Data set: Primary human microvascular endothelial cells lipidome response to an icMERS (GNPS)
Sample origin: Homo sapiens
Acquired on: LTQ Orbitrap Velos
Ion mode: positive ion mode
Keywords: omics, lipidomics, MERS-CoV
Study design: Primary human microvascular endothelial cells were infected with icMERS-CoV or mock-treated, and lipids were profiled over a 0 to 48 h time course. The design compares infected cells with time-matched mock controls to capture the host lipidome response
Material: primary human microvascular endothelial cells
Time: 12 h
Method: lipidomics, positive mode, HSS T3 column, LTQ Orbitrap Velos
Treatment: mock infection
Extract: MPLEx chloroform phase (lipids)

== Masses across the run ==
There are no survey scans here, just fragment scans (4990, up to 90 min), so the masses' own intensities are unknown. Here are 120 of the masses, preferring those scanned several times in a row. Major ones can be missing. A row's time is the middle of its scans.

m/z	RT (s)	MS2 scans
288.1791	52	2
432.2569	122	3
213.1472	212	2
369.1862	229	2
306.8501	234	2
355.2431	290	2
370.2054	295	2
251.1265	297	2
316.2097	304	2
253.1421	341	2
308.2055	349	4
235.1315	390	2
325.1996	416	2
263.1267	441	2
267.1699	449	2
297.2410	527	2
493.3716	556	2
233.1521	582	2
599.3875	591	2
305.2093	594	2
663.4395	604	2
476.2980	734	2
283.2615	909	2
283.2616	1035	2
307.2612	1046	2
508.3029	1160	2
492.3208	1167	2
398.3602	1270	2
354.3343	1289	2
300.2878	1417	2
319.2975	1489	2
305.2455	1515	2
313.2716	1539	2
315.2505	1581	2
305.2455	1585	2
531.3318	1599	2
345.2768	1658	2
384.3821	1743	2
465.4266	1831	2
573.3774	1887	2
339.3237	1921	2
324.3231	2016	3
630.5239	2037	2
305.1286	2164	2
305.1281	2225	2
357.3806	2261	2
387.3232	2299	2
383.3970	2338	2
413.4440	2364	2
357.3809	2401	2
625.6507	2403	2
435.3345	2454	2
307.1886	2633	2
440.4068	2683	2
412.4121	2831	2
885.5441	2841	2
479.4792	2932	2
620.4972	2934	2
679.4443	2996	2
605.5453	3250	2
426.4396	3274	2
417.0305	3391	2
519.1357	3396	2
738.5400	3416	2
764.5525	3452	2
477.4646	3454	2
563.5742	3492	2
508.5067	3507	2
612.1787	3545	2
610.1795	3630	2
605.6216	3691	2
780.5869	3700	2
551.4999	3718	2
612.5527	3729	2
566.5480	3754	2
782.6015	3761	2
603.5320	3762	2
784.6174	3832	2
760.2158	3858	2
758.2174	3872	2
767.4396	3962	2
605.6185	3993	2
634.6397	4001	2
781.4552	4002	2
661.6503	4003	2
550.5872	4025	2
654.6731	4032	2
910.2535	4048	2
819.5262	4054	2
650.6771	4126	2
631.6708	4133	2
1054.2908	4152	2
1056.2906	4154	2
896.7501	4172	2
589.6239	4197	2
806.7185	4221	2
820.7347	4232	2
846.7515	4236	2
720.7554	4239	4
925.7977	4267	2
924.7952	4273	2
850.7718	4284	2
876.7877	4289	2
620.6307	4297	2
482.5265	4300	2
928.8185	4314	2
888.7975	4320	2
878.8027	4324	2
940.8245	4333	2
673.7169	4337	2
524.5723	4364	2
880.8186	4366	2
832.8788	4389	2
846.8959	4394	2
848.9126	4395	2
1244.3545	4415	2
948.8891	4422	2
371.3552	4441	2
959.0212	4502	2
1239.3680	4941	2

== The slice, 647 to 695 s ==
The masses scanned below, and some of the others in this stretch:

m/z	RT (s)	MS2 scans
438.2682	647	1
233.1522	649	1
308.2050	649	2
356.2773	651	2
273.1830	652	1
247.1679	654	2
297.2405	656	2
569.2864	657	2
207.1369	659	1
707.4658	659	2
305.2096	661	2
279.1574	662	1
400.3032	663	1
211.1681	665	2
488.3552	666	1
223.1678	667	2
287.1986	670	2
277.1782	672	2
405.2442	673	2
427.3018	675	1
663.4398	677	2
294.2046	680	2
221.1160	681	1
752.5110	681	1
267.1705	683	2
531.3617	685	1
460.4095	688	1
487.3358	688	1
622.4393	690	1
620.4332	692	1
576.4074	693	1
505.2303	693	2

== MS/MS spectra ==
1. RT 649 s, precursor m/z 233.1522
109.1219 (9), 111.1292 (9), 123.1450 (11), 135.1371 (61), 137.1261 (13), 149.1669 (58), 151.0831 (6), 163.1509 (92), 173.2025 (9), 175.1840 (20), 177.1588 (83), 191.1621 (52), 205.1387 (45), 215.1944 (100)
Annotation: The ion is C15H21O2+. This scan alone may not settle the call. Some main peaks are unassigned, so the spectrum may be mixed.

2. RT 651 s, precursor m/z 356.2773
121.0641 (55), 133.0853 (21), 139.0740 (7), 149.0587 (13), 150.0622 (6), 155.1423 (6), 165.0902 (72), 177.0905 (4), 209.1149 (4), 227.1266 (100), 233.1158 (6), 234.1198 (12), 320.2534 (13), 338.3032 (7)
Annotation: Tentatively CC(C)(C)CC(C)(C)c1ccc(OCCOCCOCCO)cc1 (C20H34O4, [M+NH4]+). Estimated probability 0.50.
Ranked candidates for C20H34O4 [M+NH4]+:
- CC(C)(C)CC(C)(C)c1ccc(OCCOCCOCCO)cc1 0.50
- CCCCCC(C)(C)c1ccc(OCCOCCOCCO)cc1 0.06
- not listed 0.44
Fragment ions:
- 121.0641: C8H9O+
- 139.0740: C8H11O2+
- 149.0587: C9H9O2+
- 155.1423: C10H19O+
- 165.0902: C10H13O2+
- 177.0905: C11H13O2+
- 227.1266: C12H19O4+

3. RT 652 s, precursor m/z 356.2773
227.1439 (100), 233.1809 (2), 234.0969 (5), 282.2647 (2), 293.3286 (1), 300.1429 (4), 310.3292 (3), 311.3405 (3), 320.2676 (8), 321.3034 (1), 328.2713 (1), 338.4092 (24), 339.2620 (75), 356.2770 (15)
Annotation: Best ion formula, uncertain: C20H38NO4+. This scan alone may not settle the call. Some main peaks are unassigned, so the spectrum may be mixed.

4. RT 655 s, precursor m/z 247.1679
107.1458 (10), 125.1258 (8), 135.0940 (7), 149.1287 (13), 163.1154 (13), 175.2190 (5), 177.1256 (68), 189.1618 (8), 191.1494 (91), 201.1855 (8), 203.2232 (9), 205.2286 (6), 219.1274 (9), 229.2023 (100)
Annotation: The ion is C16H23O2+. This scan alone may not settle the call. Some main peaks are unassigned, so the spectrum may be mixed.

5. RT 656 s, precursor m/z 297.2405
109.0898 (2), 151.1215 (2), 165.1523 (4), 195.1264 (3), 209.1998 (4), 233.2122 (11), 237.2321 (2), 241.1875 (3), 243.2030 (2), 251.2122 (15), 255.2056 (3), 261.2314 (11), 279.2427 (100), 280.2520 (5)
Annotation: The ion is C18H33O3+. This scan alone may not settle the call. Some main peaks are unassigned, so the spectrum may be mixed.

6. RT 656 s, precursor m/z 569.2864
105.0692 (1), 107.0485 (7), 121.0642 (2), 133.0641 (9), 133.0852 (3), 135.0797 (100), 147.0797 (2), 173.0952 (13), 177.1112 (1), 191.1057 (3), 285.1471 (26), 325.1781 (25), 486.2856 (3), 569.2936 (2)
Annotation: [M+H]+ of C36H40O6; a weak lead is CC(C)(c1ccc(O)cc1)c1ccc(OCC(O)COc2ccc(C(C)(C)c3ccc(OCC4CO4)cc3)cc2)cc1 or something close to it. Estimated probability 0.51. Likely class: Benzene and substituted derivatives.
Fragment ions:
- 107.0485: C7H7O+
- 133.0641: C9H9O+
- 135.0797: C9H11O+
- 173.0952: C12H13O+
- 285.1471: C18H21O3+
- 325.1781: C21H25O3+
- 569.2936: precursor

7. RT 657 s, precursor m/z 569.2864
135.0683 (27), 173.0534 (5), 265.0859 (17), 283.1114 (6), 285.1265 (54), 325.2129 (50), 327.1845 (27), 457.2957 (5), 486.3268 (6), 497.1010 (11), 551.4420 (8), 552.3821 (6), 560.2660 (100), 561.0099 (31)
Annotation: Best ion formula, uncertain: C36H41O6+. This scan alone may not settle the call. Some main peaks are unassigned, so the spectrum may be mixed.

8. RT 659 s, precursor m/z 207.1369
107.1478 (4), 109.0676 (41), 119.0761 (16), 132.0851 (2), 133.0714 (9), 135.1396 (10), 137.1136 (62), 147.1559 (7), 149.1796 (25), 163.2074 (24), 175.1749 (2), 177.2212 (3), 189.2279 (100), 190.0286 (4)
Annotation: Best ion formula, uncertain: C13H19O2+. This scan alone may not settle the call. Some main peaks are unassigned, so the spectrum may be mixed.

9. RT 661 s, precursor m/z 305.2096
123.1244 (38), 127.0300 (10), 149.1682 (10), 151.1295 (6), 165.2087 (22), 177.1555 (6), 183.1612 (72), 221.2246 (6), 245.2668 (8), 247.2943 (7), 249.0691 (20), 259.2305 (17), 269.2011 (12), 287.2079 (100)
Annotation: The ion is C19H29O3+. This scan alone may not settle the call. Some main peaks are unassigned, so the spectrum may be mixed.

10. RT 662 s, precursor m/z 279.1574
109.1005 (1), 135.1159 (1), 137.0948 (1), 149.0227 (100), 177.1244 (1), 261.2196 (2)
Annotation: C16H23O4+; most likely C16H22O4 as [M+H]+. No structure assigned. Estimated probability 0.99. Likely class: Benzene and substituted derivatives.
Fragment ions:
- 149.0227: C8H5O3+

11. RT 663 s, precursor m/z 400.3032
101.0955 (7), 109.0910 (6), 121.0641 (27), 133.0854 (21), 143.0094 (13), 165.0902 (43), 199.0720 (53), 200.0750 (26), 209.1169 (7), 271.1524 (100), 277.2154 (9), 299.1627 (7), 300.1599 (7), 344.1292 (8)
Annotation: Tentatively Triton X-45(n=4), CC(C)(C)CC(C)(C)c1ccc(OCCOCCOCCOCCO)cc1 (C22H38O5, [M+NH4]+). Estimated probability 0.70.
Ranked candidates for C22H38O5 [M+NH4]+:
- Triton X-45(n=4), CC(C)(C)CC(C)(C)c1ccc(OCCOCCOCCOCCO)cc1 0.70
- not listed 0.30
Fragment ions:
- 101.0955: C6H13O+
- 121.0641: C8H9O+
- 165.0902: C10H13O2+
- 209.1169: C12H17O3+
- 271.1524: C14H23O5+

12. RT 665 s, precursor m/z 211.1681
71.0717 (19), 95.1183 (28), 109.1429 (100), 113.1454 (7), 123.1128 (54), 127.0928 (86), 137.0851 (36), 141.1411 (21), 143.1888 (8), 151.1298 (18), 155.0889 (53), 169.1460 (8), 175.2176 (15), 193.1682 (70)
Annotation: Best ion formula, uncertain: C13H23O2+. This scan alone may not settle the call. Some main peaks are unassigned, so the spectrum may be mixed.

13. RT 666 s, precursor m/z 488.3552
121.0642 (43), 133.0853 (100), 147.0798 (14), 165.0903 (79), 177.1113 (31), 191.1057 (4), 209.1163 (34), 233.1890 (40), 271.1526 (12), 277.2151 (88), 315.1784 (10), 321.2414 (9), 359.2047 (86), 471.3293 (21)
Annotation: Likely CC(C)(C)CC(C)(C)c1ccc(OCCOCCOCCOCCOCCOCCO)cc1 (C26H46O7, [M+NH4]+). Estimated probability 0.73.
Ranked candidates for C26H46O7 [M+NH4]+:
- CC(C)(C)CC(C)(C)c1ccc(OCCOCCOCCOCCOCCOCCO)cc1 0.73
- not listed 0.27
Fragment ions:
- 121.0642: C8H9O+
- 147.0798: C10H11O+
- 165.0903: C10H13O2+
- 209.1163: C12H17O3+
- 233.1890: C16H25O+ (*CCOc1ccc(C(C)(C)CC(C)(C)C)cc1)
- 271.1526: C14H23O5+
- 315.1784: C16H27O6+
- 359.2047: C18H31O7+ (*c1ccc(OCCOCCOCCOCCOCCOCCO)cc1)
- 471.3293: C26H47O7+ (NH3 lost)

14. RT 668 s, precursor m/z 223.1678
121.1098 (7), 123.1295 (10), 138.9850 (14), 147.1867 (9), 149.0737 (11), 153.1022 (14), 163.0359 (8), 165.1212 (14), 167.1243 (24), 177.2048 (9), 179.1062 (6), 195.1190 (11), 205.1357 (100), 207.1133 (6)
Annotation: The ion is C14H23O2+. This scan alone may not settle the call.

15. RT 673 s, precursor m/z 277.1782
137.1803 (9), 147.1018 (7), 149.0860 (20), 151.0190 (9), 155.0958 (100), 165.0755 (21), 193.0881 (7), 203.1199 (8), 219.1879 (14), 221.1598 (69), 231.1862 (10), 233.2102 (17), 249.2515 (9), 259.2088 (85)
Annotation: The ion is C17H25O3+. This scan alone may not settle the call. Some main peaks are unassigned, so the spectrum may be mixed.

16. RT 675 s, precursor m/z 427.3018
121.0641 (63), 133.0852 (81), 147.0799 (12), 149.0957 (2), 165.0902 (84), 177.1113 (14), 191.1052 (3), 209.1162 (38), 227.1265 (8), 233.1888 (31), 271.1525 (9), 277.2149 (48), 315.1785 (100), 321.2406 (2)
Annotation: Tentatively CC(C)(C)CC(C)(C)c1ccc(OCCOCCOCCOCCOCCO)cc1 (C24H42O6, [M+H]+). Estimated probability 0.69.
Ranked candidates for C24H42O6 [M+H]+:
- CC(C)(C)CC(C)(C)c1ccc(OCCOCCOCCOCCOCCO)cc1 0.69
- CCCCCC(C)(C)c1ccc(OCCOCCOCCOCCOCCO)cc1 0.04
- not listed 0.27
Fragment ions:
- 121.0641: C8H9O+
- 147.0799: C10H11O+
- 165.0902: C10H13O2+
- 209.1162: C12H17O3+
- 227.1265: C12H19O4+
- 233.1888: C16H25O+
- 271.1525: C14H23O5+
- 277.2149: C18H29O2+
- 315.1785: C16H27O6+

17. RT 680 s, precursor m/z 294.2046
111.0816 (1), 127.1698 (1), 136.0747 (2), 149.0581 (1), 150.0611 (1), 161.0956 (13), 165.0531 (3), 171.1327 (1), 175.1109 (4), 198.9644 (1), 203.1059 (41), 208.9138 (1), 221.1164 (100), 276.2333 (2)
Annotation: C17H28NO3+; most likely C17H24O3 as [M+NH4]+. No structure assigned. Estimated probability 0.81.
Fragment ions:
- 161.0956: C11H13O+
- 221.1164: C13H17O3+ (C4H11N lost)

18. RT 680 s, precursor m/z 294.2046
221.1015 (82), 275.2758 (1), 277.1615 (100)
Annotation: Best ion formula, uncertain: C17H28NO3+. Some main peaks are unassigned, so the spectrum may be mixed.

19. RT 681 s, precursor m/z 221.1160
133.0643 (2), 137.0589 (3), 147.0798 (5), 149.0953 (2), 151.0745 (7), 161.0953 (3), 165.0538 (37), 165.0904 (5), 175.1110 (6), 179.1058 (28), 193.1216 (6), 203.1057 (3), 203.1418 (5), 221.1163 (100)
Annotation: The ion is C13H17O3+. Estimated probability 1.00.
Fragment ions:
- 133.0643: C9H9O+ (C4H8O2 lost)
- 137.0589: C8H9O2+ (C5H8O lost)
- 147.0798: C10H11O+ (C3H6O2 lost)
- 149.0953: C10H13O+ (C3H4O2 lost)
- 151.0745: C9H11O2+ (C4H6O lost)
- 161.0953: C11H13O+ (C2H4O2 lost)
- 165.0538: C9H9O3+ (C4H8 lost)
- 165.0904: C10H13O2+ (C3H4O lost)
- 175.1110: C12H15O+ (CH2O2 lost)
- 179.1058: C11H15O2+ (C2H2O lost)
- 193.1216: C12H17O2+ (CO lost)
- 203.1057: C13H15O2+ (H2O lost)
- 221.1163: precursor

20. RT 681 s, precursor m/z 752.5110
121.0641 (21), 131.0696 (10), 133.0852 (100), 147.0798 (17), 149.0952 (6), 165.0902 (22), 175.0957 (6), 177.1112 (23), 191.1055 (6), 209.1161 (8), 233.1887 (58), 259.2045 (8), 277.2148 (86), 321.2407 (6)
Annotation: [M+NH4]+ of C38H70O13; a weak lead is CC(C)(C)CC(C)(C)c1ccc(OCCOCCOCCOCCOCCOCCOCCOCCOCCOCCOCCOCCO)cc1 or something close to it. Estimated probability 0.51.
Ranked candidates for C38H70O13 [M+NH4]+:
- CC(C)(C)CC(C)(C)c1ccc(OCCOCCOCCOCCOCCOCCOCCOCCOCCOCCOCCOCCO)cc1 0.25
- CCCCCCCCc1ccc(OCCOCCOCCOCCOCCOCCOCCOCCOCCOCCOCCOCCO)cc1 0.17
- not listed 0.58
Fragment ions:
- 121.0641: C8H9O+
- 131.0696: C6H11O3+
- 133.0852: C6H13O3+
- 147.0798: C10H11O+
- 149.0952: C10H13O+
- 165.0902: C10H13O2+
- 175.0957: C8H15O4+
- 177.1112: C8H17O4+
- 191.1055: C12H15O2+
- 209.1161: C12H17O3+
- 233.1887: C16H25O+
- 259.2045: C18H27O+
- 277.2148: C18H29O2+
- 321.2407: C20H33O3+

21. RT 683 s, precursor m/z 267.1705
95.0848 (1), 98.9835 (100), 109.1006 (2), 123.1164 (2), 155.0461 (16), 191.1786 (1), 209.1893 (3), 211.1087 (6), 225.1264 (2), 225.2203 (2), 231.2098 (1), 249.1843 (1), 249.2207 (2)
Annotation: C12H27O4P, seen as [M+H]+; assigned to Tributyl phosphate, CCCCOP(=O)(OCCCC)OCCCC. Estimated probability 0.90.
Ranked candidates for C12H27O4P [M+H]+:
- Tributyl phosphate, CCCCOP(=O)(OCCCC)OCCCC 0.90
- not listed 0.10
Fragment ions:
- 98.9835: H4O4P+
- 155.0461: C4H12O4P+
- 211.1087: C8H20O4P+ (*OP(=O)(OCCCC)OCCCC)

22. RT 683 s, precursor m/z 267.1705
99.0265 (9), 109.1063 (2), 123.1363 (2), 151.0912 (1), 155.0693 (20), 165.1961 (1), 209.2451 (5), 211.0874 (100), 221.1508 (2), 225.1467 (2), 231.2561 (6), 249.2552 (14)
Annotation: The ion is C12H28O4P+. This scan alone may not settle the call. Some main peaks are unassigned, so the spectrum may be mixed.

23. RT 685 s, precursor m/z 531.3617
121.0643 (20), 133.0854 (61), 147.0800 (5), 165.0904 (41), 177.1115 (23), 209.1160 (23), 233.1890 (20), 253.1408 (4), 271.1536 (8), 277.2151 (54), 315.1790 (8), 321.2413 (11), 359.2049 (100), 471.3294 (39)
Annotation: Best ion formula, uncertain: C27H51N2O8+. Estimated probability 0.58.
Ranked candidates for C27H47NO8 [M+NH4]+:
- CC(C)(C)CC(C)(C)c1ccc(OCCOCCOCCOCCOCCOCCOC(N)=O)cc1 (in silico) 0.20
- not listed 0.80
Fragment ions:
- 121.0643: C8H9O+
- 147.0800: C10H11O+
- 165.0904: C10H13O2+
- 209.1160: C12H17O3+
- 233.1890: C16H25O+
- 271.1536: C14H23O5+
- 277.2151: C18H29O2+
- 315.1790: C16H27O6+
- 321.2413: C20H33O3+
- 359.2049: C18H31O7+
- 471.3294: C26H47O7+ (CH4N2O lost)

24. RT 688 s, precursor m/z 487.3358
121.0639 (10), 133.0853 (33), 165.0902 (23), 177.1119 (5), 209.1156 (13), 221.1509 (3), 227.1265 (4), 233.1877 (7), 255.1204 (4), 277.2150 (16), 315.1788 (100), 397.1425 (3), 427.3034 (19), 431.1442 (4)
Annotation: Low-mass fragments fit 133.0853 C6H13O3+, 121.0639 C8H9O+. Tentative formulas, best first: C25H47N2O7+, score 0.16. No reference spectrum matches.

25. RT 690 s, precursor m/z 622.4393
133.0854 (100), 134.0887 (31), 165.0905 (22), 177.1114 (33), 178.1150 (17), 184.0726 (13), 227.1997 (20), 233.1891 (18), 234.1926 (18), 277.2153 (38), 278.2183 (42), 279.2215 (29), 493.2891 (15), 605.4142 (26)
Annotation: [M+NH4]+ of C32H58O10; a weak lead is CCCCCCCCc1ccc(OCCOCCOCCOCCOCCOCCOCCOCCOCCO)cc1 or something close to it. The selected precursor is its M+2 isotope peak. Estimated probability 0.51.

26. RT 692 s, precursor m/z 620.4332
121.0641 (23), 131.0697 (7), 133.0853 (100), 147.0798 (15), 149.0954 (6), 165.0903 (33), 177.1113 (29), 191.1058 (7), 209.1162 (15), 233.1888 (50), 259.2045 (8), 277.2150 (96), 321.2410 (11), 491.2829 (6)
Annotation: C32H62NO10+; most likely C32H58O10 as [M+NH4]+. No structure assigned. Estimated probability 1.00.
Ranked candidates for C32H58O10 [M+NH4]+:
- Igepal CA, CC(C)(C)CC(C)(C)c1ccc(OCCOCCOCCOCCOCCOCCOCCOCCOCCO)cc1 0.44
- CCCCCCCCc1ccc(OCCOCCOCCOCCOCCOCCOCCOCCOCCO)cc1 0.14
- not listed 0.42
Fragment ions:
- 121.0641: C8H9O+
- 131.0697: C6H11O3+
- 133.0853: C6H13O3+
- 147.0798: C10H11O+
- 149.0954: C10H13O+
- 165.0903: C10H13O2+
- 177.1113: C8H17O4+
- 191.1058: C12H15O2+
- 209.1162: C12H17O3+
- 233.1888: C16H25O+
- 259.2045: C18H27O+
- 277.2150: C18H29O2+
- 321.2410: C20H33O3+
- 491.2829: C24H43O10+

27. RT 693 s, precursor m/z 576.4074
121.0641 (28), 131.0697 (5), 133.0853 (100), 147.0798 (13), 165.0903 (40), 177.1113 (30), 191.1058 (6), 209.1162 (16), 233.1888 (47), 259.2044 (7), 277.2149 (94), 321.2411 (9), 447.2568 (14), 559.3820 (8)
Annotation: Tentatively Anapoe-X-114, CC(C)(C)CC(C)(C)c1ccc(OCCOCCOCCOCCOCCOCCOCCOCCO)cc1 (C30H54O9, [M+NH4]+). Estimated probability 0.61.
Ranked candidates for C30H54O9 [M+NH4]+:
- Anapoe-X-114, CC(C)(C)CC(C)(C)c1ccc(OCCOCCOCCOCCOCCOCCOCCOCCO)cc1 0.61
- not listed 0.39
Fragment ions:
- 121.0641: C8H9O+
- 131.0697: C6H11O3+
- 133.0853: C6H13O3+
- 147.0798: C10H11O+
- 165.0903: C10H13O2+
- 177.1113: C8H17O4+
- 191.1058: C12H15O2+
- 209.1162: C12H17O3+
- 233.1888: C16H25O+
- 259.2044: C18H27O+
- 277.2149: C18H29O2+
- 447.2568: C22H39O9+
- 559.3820: C30H55O9+ (NH3 lost)

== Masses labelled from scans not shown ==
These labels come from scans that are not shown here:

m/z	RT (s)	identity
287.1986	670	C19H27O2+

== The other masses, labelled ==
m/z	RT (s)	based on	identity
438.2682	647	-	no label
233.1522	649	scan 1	probably C15H21O2+ (the spectrum may be mixed)
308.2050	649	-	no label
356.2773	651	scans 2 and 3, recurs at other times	tentatively CC(C)(C)CC(C)(C)c1ccc(OCCOCCOCCO)cc1, C20H34O4 [M+NH4]+, usually a lab contaminant (perhaps background, or a peak's tail)
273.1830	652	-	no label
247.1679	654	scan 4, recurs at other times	probably C16H23O2+ (the spectrum may be mixed) (perhaps background, or a peak's tail)
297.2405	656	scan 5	probably C18H33O3+ (the spectrum may be mixed)
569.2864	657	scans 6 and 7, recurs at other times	tentatively CC(C)(c1ccc(O)cc1)c1ccc(OCC(O)COc2ccc(C(C)(C)c3ccc(OCC4CO4)cc3)cc2)cc1 or an isomer, C36H40O6 [M+H]+, usually a lab contaminant (perhaps background, or a peak's tail)
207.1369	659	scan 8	tentatively C13H19O2+ (the spectrum may be mixed)
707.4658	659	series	likely a PEG-type polymer or detergent, in a series with steps of C2H4O
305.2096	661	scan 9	probably C19H29O3+ (the spectrum may be mixed)
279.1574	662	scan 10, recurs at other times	probably C16H22O4 [M+H]+ (perhaps background, or a peak's tail)
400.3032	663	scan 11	tentatively Triton X-45(n=4), C22H38O5 [M+NH4]+, usually a lab contaminant
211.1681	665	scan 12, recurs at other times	tentatively C13H23O2+ (the spectrum may be mixed) (perhaps background, or a peak's tail)
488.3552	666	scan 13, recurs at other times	likely CC(C)(C)CC(C)(C)c1ccc(OCCOCCOCCOCCOCCOCCO)cc1, C26H46O7 [M+NH4]+, usually a lab contaminant (perhaps background, or a peak's tail)
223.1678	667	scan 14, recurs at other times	probably C14H23O2+ (perhaps background, or a peak's tail)
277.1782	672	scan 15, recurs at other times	probably C17H25O3+ (the spectrum may be mixed) (perhaps background, or a peak's tail)
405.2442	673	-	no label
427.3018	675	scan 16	tentatively CC(C)(C)CC(C)(C)c1ccc(OCCOCCOCCOCCOCCO)cc1, C24H42O6 [M+H]+, usually a lab contaminant
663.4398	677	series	likely a PEG-type polymer or detergent, in a series with steps of C2H4O
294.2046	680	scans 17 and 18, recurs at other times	probably C17H24O3 [M+NH4]+ (perhaps background, or a peak's tail)
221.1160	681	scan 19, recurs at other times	C13H17O3+ (perhaps background, or a peak's tail)
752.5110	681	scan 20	tentatively CC(C)(C)CC(C)(C)c1ccc(OCCOCCOCCOCCOCCOCCOCCOCCOCCOCCOCCOCCO)cc1 or an isomer, C38H70O13 [M+NH4]+, usually a lab contaminant
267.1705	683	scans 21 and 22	Tributyl phosphate, C12H27O4P [M+H]+, usually a lab contaminant
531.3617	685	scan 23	tentatively C27H51N2O8+
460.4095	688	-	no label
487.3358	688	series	likely a PEG-type polymer or detergent, in a series with steps of C2H4O
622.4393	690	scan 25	perhaps an isotope peak of C32H62NO10+
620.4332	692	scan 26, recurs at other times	probably C32H58O10 [M+NH4]+ (perhaps background, or a peak's tail)
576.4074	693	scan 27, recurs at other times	tentatively Anapoe-X-114, C30H54O9 [M+NH4]+, usually a lab contaminant (perhaps background, or a peak's tail)
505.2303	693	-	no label